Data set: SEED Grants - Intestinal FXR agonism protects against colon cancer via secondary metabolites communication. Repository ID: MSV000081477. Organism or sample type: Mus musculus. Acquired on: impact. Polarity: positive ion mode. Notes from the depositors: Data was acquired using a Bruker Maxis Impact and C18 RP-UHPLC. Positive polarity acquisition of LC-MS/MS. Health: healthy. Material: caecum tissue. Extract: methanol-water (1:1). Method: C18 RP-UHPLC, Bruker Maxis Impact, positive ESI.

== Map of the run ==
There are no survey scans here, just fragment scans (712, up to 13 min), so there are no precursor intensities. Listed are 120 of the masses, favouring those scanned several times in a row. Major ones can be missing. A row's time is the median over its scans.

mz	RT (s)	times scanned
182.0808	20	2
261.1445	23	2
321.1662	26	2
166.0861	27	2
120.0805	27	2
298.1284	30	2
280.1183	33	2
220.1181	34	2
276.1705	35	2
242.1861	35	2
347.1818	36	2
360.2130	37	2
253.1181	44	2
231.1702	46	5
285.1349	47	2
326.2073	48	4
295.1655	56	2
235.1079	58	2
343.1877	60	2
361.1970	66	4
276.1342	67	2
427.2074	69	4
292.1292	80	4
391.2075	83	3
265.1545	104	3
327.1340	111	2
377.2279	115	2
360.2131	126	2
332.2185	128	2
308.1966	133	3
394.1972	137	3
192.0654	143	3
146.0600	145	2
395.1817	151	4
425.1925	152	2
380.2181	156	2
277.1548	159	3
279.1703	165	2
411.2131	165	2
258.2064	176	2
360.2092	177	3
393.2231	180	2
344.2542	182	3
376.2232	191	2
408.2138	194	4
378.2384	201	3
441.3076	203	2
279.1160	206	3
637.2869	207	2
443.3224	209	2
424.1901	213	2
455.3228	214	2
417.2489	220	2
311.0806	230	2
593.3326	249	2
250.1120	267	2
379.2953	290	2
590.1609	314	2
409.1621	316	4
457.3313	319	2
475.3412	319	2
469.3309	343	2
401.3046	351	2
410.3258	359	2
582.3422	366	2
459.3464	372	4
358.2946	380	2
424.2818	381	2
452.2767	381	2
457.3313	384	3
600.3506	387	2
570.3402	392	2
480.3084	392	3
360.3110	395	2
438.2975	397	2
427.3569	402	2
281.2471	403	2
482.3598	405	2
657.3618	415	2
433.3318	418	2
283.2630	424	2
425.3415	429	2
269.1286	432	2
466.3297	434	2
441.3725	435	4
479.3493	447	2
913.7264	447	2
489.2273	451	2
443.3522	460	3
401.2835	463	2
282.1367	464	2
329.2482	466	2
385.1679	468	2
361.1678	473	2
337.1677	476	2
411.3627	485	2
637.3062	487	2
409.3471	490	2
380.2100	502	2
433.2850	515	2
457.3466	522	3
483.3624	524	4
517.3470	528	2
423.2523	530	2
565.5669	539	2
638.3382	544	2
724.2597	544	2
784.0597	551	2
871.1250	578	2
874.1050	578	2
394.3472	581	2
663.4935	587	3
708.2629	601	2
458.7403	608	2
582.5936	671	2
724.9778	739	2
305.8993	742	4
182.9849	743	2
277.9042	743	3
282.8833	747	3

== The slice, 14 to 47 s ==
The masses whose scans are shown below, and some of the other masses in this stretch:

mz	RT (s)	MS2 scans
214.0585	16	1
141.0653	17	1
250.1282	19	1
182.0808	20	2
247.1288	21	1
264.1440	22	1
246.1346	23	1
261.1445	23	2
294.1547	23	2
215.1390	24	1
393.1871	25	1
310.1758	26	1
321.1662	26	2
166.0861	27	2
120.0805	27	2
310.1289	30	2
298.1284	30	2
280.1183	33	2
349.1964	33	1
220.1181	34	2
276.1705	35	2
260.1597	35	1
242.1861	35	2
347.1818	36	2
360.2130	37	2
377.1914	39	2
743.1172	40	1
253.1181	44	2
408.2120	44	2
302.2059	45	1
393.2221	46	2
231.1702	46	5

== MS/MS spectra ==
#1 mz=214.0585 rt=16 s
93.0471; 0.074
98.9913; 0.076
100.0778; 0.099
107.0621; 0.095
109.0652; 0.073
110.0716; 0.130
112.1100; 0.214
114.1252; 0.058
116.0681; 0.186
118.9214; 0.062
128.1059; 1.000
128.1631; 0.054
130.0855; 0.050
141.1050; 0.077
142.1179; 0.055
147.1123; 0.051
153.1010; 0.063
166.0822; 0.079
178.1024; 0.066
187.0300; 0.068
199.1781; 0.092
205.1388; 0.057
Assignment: Best ion formula, uncertain: C6H13KN3O3+. Another ion of the same compound would help confirm this. Much of the strong signal is not assigned to this ion.

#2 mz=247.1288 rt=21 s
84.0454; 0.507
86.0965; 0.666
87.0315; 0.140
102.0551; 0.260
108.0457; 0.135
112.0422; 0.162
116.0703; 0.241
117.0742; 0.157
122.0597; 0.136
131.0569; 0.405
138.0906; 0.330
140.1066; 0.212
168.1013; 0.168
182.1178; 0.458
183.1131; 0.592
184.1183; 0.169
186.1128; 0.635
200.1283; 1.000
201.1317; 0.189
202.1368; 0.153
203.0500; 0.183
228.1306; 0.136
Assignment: Best ion formula, uncertain: C10H19N2O5+.
Annotated peaks: 86.0965 = C5H12N+ | 102.0551 = C4H8NO2+ | 116.0703 = C5H10NO2+ | 122.0597 = C7H8NO+ | 138.0906 = C8H12NO+ | 140.1066 = C8H14NO+ | 168.1013 = C9H14NO2+ loss of CH5NO3 | 183.1131 = C9H15N2O2+ loss of CH2O2 + H2O | 186.1128 = C9H16NO3+ loss of CH3NO2

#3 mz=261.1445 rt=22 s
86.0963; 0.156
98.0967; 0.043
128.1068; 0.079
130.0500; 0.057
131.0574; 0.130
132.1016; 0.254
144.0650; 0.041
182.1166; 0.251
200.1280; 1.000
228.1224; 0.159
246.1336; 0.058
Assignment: Best ion formula, uncertain: C11H21N2O5+.
Annotated peaks: 86.0963 = C5H12N+ | 98.0967 = C6H12N+ | 128.1068 = C7H14NO+ | 130.0500 = C5H8NO3+ | 132.1016 = C6H14NO2+ | 144.0650 = C6H10NO3+ | 182.1166 = C10H16NO2+ loss of CH5NO3 | 200.1280 = C10H18NO3+ loss of CH3NO2

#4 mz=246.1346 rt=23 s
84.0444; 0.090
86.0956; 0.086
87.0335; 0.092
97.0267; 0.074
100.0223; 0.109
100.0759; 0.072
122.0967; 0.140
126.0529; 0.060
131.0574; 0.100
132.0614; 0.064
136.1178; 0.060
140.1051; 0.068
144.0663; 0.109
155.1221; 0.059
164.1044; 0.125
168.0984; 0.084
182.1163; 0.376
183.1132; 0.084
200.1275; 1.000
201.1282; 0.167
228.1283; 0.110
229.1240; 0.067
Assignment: Ion C11H20NO5+, likely [M+H]+ of C11H19NO5; structure open. Likely class: Carboxylic acids and derivatives. A better scan would help confirm this.
Annotated peaks: 84.0444 = C4H6NO+ | 86.0956 = C5H12N+ | 100.0759 = C5H10NO+ | 122.0967 = C8H12N+ | 182.1163 = C10H16NO2+ loss of CH2O2 + H2O | 200.1275 = C10H18NO3+ loss of CH2O2

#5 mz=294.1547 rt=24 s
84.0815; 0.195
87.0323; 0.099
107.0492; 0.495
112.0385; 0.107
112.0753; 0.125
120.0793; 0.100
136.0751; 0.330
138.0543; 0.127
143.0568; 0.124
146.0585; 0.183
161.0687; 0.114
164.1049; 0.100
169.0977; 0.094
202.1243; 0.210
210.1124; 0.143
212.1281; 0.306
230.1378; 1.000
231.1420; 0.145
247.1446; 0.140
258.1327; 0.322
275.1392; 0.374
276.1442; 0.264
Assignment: Best ion formula, uncertain: C12H24NO7+.
Annotated peaks: 84.0815 = C5H10N+ | 107.0492 = C7H7O+ | 112.0385 = C5H6NO2+ | 112.0753 = C6H10NO+ | 136.0751 = C8H10NO+ | 138.0543 = C7H8NO2+ | 210.1124 = C11H16NO3+ | 212.1281 = C11H18NO3+ | 230.1378 = C11H20NO4+ loss of CH2O2 + H2O | 258.1327 = C12H20NO5+ loss of 2 H2O | 276.1442 = C12H22NO6+ loss of H2O

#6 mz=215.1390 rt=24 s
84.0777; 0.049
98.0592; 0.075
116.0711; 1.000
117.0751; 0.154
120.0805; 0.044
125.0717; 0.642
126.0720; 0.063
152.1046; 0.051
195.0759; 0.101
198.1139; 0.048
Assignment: Ion C10H19N2O3+, likely [M+H]+ of C10H18N2O3; structure open. A better scan would help confirm this.
Annotated peaks: 98.0592 = C5H8NO+ | 116.0711 = C5H10NO2+ loss of C5H9NO | 120.0805 = C8H10N+

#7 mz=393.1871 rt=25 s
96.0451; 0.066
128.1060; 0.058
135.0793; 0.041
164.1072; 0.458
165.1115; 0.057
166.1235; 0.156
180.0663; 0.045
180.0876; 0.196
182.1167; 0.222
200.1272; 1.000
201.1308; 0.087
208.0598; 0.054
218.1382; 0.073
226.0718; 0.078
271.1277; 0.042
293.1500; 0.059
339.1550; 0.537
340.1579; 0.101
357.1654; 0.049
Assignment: Best ion formula, uncertain: C16H29N2O9+.
Possible structures for C16H28N2O9 [M+H]+ (probability): CC(C)CC(NCC1(O)OCC(O)C1O)C(=O)NC(CCC(=O)O)C(=O)O (in silico), p=12% | not listed, p=88%
Annotated peaks: 96.0451 = C5H6NO+ | 128.1060 = C7H14NO+ | 135.0793 = C9H11O+ | 164.1072 = C10H14NO+ | 182.1167 = C10H16NO2+ | 200.1272 = C10H18NO3+ | 208.0598 = C10H10NO4+ | 218.1382 = C10H20NO4+ | 271.1277 = C12H19N2O5+ | 293.1500 = C15H21N2O4+ | 339.1550 = C16H23N2O6+ loss of 3 H2O | 357.1654 = C16H25N2O7+ loss of 2 H2O

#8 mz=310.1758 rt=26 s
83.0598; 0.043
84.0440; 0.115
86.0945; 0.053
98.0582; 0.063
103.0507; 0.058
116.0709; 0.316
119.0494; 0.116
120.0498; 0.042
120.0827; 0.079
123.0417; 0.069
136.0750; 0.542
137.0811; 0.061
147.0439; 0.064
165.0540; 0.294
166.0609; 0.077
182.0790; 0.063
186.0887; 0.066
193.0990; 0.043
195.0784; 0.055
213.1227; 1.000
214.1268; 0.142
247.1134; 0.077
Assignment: Best ion formula, uncertain: C15H24N3O4+. Likely class: Carboxylic acids and derivatives.
Possible structures for C15H23N3O4 [M+H]+ (probability): tyrosyllysine, NCCCCC(NC(=O)C(N)Cc1ccc(O)cc1)C(=O)O, p=16% | not listed, p=84%
Annotated peaks: 83.0598 = C4H7N2+ | 84.0440 = C4H6NO+ | 103.0507 = C3H7N2O2+ | 116.0709 = C5H10NO2+ | 119.0494 = C8H7O+ | 136.0750 = C8H10NO+ | 147.0439 = C9H7O2+ | 165.0540 = C9H9O3+ | 166.0609 = C7H8N3O2+ | 213.1227 = C10H17N2O3+ loss of C5H7NO

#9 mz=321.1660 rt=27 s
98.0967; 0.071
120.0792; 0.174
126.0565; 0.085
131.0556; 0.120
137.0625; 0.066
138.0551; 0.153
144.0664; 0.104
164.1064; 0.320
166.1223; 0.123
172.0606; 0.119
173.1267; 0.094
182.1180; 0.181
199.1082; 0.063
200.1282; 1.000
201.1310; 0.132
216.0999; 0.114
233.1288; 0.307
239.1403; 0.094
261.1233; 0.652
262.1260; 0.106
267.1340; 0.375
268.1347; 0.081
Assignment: Best ion formula, uncertain: C13H25N2O7+. The call may need more than this one scan.
Annotated peaks: 98.0967 = C6H12N+ | 138.0551 = C7H8NO2+ | 164.1064 = C10H14NO+ | 166.1223 = C10H16NO+ | 172.0606 = C7H10NO4+ | 182.1180 = C10H16NO2+ | 200.1282 = C10H18NO3+ | 267.1340 = C13H19N2O4+ loss of 3 H2O

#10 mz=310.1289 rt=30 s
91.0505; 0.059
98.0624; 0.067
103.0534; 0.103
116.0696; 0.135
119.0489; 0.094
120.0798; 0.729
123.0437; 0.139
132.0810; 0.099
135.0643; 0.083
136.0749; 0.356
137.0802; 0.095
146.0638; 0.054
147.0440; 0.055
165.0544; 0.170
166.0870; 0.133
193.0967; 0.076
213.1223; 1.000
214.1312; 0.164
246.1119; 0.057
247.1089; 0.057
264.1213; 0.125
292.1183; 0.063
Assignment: Best ion formula, uncertain: C15H20NO6+.
Annotated peaks: 103.0534 = C8H7+ | 116.0696 = C5H10NO2+ | 119.0489 = C8H7O+ | 120.0798 = C8H10N+ | 123.0437 = C7H7O2+ | 132.0810 = C9H10N+ | 135.0643 = C5H11O4+ | 136.0749 = C8H10NO+ | 147.0440 = C9H7O2+ | 165.0544 = C9H9O3+ | 246.1119 = C14H16NO3+ loss of CH2O2 + H2O | 264.1213 = C14H18NO4+ loss of CH2O2 | 292.1183 = C15H18NO5+ loss of H2O

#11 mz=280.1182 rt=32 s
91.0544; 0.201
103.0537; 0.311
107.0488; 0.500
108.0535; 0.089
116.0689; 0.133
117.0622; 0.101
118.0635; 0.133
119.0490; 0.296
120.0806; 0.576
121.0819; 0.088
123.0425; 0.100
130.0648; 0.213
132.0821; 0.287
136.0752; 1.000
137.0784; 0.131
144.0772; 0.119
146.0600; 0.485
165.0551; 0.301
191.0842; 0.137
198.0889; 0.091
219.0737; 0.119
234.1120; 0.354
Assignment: Ion formula C14H18NO5+; adduct and structure open. A better scan would help confirm this.
Annotated peaks: 91.0544 = C7H7+ | 103.0537 = C8H7+ | 107.0488 = C7H7O+ | 119.0490 = C8H7O+ | 120.0806 = C8H10N+ | 130.0648 = C9H8N+ | 136.0752 = C8H10NO+ | 146.0600 = C9H8NO+ | 165.0551 = C9H9O3+ | 234.1120 = C13H16NO3+ loss of CH2O2

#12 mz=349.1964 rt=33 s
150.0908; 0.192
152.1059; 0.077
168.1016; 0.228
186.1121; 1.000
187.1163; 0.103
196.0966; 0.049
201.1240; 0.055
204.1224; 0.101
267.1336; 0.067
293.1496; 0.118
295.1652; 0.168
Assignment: Ion C15H29N2O7+, likely [M+H]+ of C15H28N2O7; structure open.
Annotated peaks: 150.0908 = C9H12NO+ | 152.1059 = C9H14NO+ | 168.1016 = C9H14NO2+ | 186.1121 = C9H16NO3+ | 204.1224 = C9H18NO4+ | 267.1336 = C13H19N2O4+ | 295.1652 = C15H23N2O4+ loss of 3 H2O

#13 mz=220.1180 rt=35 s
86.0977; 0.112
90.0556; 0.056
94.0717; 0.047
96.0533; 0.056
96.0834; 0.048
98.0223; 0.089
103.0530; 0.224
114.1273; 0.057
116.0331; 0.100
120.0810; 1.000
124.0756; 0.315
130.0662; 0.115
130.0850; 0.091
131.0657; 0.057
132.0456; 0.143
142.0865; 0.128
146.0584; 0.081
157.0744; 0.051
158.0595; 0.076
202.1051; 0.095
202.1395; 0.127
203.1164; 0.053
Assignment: Likely pantothenic acid, CC(C)(CO)C(O)C(=O)NCCC(=O)O (C9H17NO5, [M+H]+). A better scan would help confirm this.
Possible structures for C9H17NO5 [M+H]+ (probability): pantothenic acid, CC(C)(CO)C(O)C(=O)NCCC(=O)O, p=76% | 3-[(3,5-dihydroxy-3-methylpentanoyl)amino]propanoic acid, CC(O)(CCO)CC(=O)NCCC(=O)O, p=3% | not listed, p=21%
Annotated peaks: 90.0556 = C3H8NO2+ | 103.0530 = C8H7+ | 114.1273 = C7H16N+ | 116.0331 = C4H6NO3+ (piece *C(=O)NCCC(=O)O) | 120.0810 = C8H10N+ | 124.0756 = C7H10NO+ | 130.0850 = C6H12NO2+ loss of C3H6O3 | 142.0865 = C7H12NO2+ loss of C2H6O3

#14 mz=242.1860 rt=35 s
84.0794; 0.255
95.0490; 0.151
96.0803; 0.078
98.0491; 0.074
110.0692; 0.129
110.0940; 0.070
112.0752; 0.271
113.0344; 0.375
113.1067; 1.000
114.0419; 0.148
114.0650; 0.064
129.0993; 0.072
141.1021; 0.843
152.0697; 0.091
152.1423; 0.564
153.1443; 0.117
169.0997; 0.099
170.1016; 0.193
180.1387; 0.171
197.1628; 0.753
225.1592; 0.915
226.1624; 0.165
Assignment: Ion C12H24N3O2+, likely [M+H]+ of C12H23N3O2; structure open.
Possible structures for C12H23N3O2 [M+H]+ (probability): 3-(4-aminobutyl)-6-(2-methylpropyl)piperazine-2,5-dione, CC(C)CC1NC(=O)C(CCCCN)NC1=O, p=25% | 3-(4-aminobutyl)-6-[(2S)-butan-2-yl]piperazine-2,5-dione, CCC(C)C1NC(=O)C(CCCCN)NC1=O (in silico), p=6% | not listed, p=69%
Annotated peaks: 95.0490 = C6H7O+ | 96.0803 = C6H10N+ | 112.0752 = C6H10NO+ | 113.0344 = C4H5N2O2+ | 113.1067 = C6H13N2+ | 114.0650 = C4H8N3O+ | 141.1021 = C7H13N2O+ | 152.1423 = C10H18N+ loss of C2H6N2O2 | 180.1387 = C11H18NO+ loss of CH6N2O | 225.1592 = C12H21N2O2+ loss of NH3

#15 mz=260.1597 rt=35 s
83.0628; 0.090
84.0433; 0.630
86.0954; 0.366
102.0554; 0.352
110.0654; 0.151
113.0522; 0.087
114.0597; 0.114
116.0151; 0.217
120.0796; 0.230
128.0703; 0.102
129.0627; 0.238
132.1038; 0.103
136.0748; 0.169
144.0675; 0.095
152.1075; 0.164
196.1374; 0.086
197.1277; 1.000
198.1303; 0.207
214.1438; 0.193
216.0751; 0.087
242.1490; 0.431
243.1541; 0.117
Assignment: Ion C11H22N3O4+, likely [M+H]+ of C11H21N3O4; structure open. Likely class: Carboxylic acids and derivatives.
Possible structures for C11H21N3O4 [M+H]+ (probability): CC(C)CC(NC(=O)CCC(N)C(N)=O)C(=O)O (in silico), p=6% | Leucyl-Gamma-glutamate, CC(C)CC(N)C(=O)NC(=O)CCC(N)C(=O)O, p=6% | not listed, p=88%
Annotated peaks: 84.0433 = C4H6NO+ | 86.0954 = C5H12N+ | 102.0554 = C4H8NO2+ | 120.0796 = C8H10N+ | 128.0703 = C6H10NO2+ | 136.0748 = C8H10NO+ | 152.1075 = C9H14NO+ | 197.1277 = C10H17N2O2+ loss of CH5NO2 | 242.1490 = C11H20N3O3+ loss of H2O

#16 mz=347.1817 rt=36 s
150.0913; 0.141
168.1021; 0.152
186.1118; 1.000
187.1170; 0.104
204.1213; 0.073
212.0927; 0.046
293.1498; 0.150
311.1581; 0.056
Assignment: Mass differences fit 3 H2O to 293.1498. By mass alone: 168.1021 C9H14NO2+, 150.0913 C9H12NO+. Tentative formulas, best first: C15H27N2O7+, score 0.36.

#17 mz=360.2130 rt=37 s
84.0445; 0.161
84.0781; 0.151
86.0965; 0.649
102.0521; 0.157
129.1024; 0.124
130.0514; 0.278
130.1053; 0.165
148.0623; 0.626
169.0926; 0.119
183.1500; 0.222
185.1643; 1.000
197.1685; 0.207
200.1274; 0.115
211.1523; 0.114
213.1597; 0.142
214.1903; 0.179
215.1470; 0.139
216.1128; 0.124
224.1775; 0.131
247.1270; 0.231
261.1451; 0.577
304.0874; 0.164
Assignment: Best ion formula, uncertain: C16H30N3O6+.
Possible structures for C16H29N3O6 [M+H]+ (probability): Val-Leu-Glu, CC(C)CC(NC(=O)C(N)C(C)C)C(=O)NC(CCC(=O)O)C(=O)O, p=20% | Leu-Val-Glu, CC(C)CC(N)C(=O)NC(C(=O)NC(CCC(=O)O)C(=O)O)C(C)C, p=11% | Ile-Val-Glu, CCC(C)C(N)C(=O)NC(C(=O)NC(CCC(=O)O)C(=O)O)C(C)C, p=8% | Val-Ile-Glu, CCC(C)C(NC(=O)C(N)C(C)C)C(=O)NC(CCC(=O)O)C(=O)O, p=6% | not listed, p=55%
Annotated peaks: 84.0445 = C4H6NO+ | 86.0965 = C5H12N+ | 129.1024 = C6H13N2O+ | 130.0514 = C8H6N2+• | 148.0623 = C8H8N2O+• | 185.1643 = C10H21N2O+ | 200.1274 = C10H18NO3+ | 213.1597 = C11H21N2O2+ | 214.1903 = C11H24N3O+ | 261.1451 = C11H21N2O5+ loss of C5H9NO

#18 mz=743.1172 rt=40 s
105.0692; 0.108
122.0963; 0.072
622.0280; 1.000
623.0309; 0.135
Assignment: By mass alone: 122.0963 C8H12N+, 105.0692 C8H9+.

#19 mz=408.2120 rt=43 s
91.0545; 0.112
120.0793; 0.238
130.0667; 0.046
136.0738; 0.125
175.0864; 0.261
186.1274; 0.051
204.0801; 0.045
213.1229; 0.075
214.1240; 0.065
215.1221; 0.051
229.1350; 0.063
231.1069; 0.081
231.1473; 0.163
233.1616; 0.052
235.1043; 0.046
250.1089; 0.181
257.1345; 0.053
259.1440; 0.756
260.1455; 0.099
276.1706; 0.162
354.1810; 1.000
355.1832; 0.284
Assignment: Mass differences fit 3 H2O to 354.1810, C5H8O4 to 276.1706. By mass alone: 91.0545 C7H7+.

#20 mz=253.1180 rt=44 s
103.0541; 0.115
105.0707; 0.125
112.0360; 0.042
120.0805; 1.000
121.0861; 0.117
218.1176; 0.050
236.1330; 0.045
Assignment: [M+H]+ of C12H16N2O4; a weak lead is H-Phe-Ser-OH, NC(Cc1ccccc1)C(=O)NC(CO)C(=O)O or something close to it. Likely class: Carboxylic acids and derivatives.
Annotated peaks: 103.0541 = C8H7+ | 120.0805 = C8H10N+

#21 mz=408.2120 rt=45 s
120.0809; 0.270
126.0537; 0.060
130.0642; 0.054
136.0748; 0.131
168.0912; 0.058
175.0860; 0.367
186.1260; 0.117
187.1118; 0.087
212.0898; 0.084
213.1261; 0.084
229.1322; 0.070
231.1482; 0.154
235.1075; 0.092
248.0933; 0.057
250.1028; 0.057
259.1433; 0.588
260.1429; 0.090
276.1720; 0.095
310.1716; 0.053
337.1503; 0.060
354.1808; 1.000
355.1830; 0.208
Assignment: Mass differences fit 3 H2O to 354.1808. By mass alone: 130.0642 C9H8N+, 120.0809 C8H10N+. Possible markers: 120.0809 (phenylalanine immonium). Tentative formulas, best first: C20H30N3O6+, score 0.15.

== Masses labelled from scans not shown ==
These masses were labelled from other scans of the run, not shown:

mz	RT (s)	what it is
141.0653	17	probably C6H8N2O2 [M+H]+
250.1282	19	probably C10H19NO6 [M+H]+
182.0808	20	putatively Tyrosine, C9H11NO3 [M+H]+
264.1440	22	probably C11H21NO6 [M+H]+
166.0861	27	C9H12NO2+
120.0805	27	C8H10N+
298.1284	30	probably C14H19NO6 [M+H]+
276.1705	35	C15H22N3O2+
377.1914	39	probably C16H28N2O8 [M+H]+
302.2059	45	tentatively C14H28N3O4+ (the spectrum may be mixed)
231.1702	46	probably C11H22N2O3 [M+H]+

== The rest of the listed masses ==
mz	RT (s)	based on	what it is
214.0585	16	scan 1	tentatively C6H13KN3O3+ (the spectrum may be mixed)
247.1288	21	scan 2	tentatively C10H19N2O5+
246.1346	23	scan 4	probably C11H19NO5 [M+H]+
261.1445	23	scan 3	tentatively C11H21N2O5+
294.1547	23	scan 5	tentatively C12H24NO7+
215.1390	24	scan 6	probably C10H18N2O3 [M+H]+
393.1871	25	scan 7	tentatively C16H29N2O9+
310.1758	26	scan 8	tentatively C15H24N3O4+
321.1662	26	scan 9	tentatively C13H25N2O7+
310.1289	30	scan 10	tentatively C15H20NO6+
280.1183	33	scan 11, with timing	probably [M+H-H2O]+ of the molecule that gives 298.1284 (C14H19NO6)
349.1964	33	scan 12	probably C15H28N2O7 [M+H]+
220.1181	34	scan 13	likely pantothenic acid, C9H17NO5 [M+H]+
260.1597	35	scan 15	probably C11H21N3O4 [M+H]+
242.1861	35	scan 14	probably C12H23N3O2 [M+H]+
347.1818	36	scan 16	unknown
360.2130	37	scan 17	tentatively C16H30N3O6+
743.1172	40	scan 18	unknown
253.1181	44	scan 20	tentatively H-Phe-Ser-OH or an isomer, C12H16N2O4 [M+H]+
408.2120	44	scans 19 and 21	unknown
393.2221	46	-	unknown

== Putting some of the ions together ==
- At 30 s, 2 masses probably come from one molecule, C14H19NO6: 298.1284 [M+H]+ and 280.1183 [M+H-H2O]+.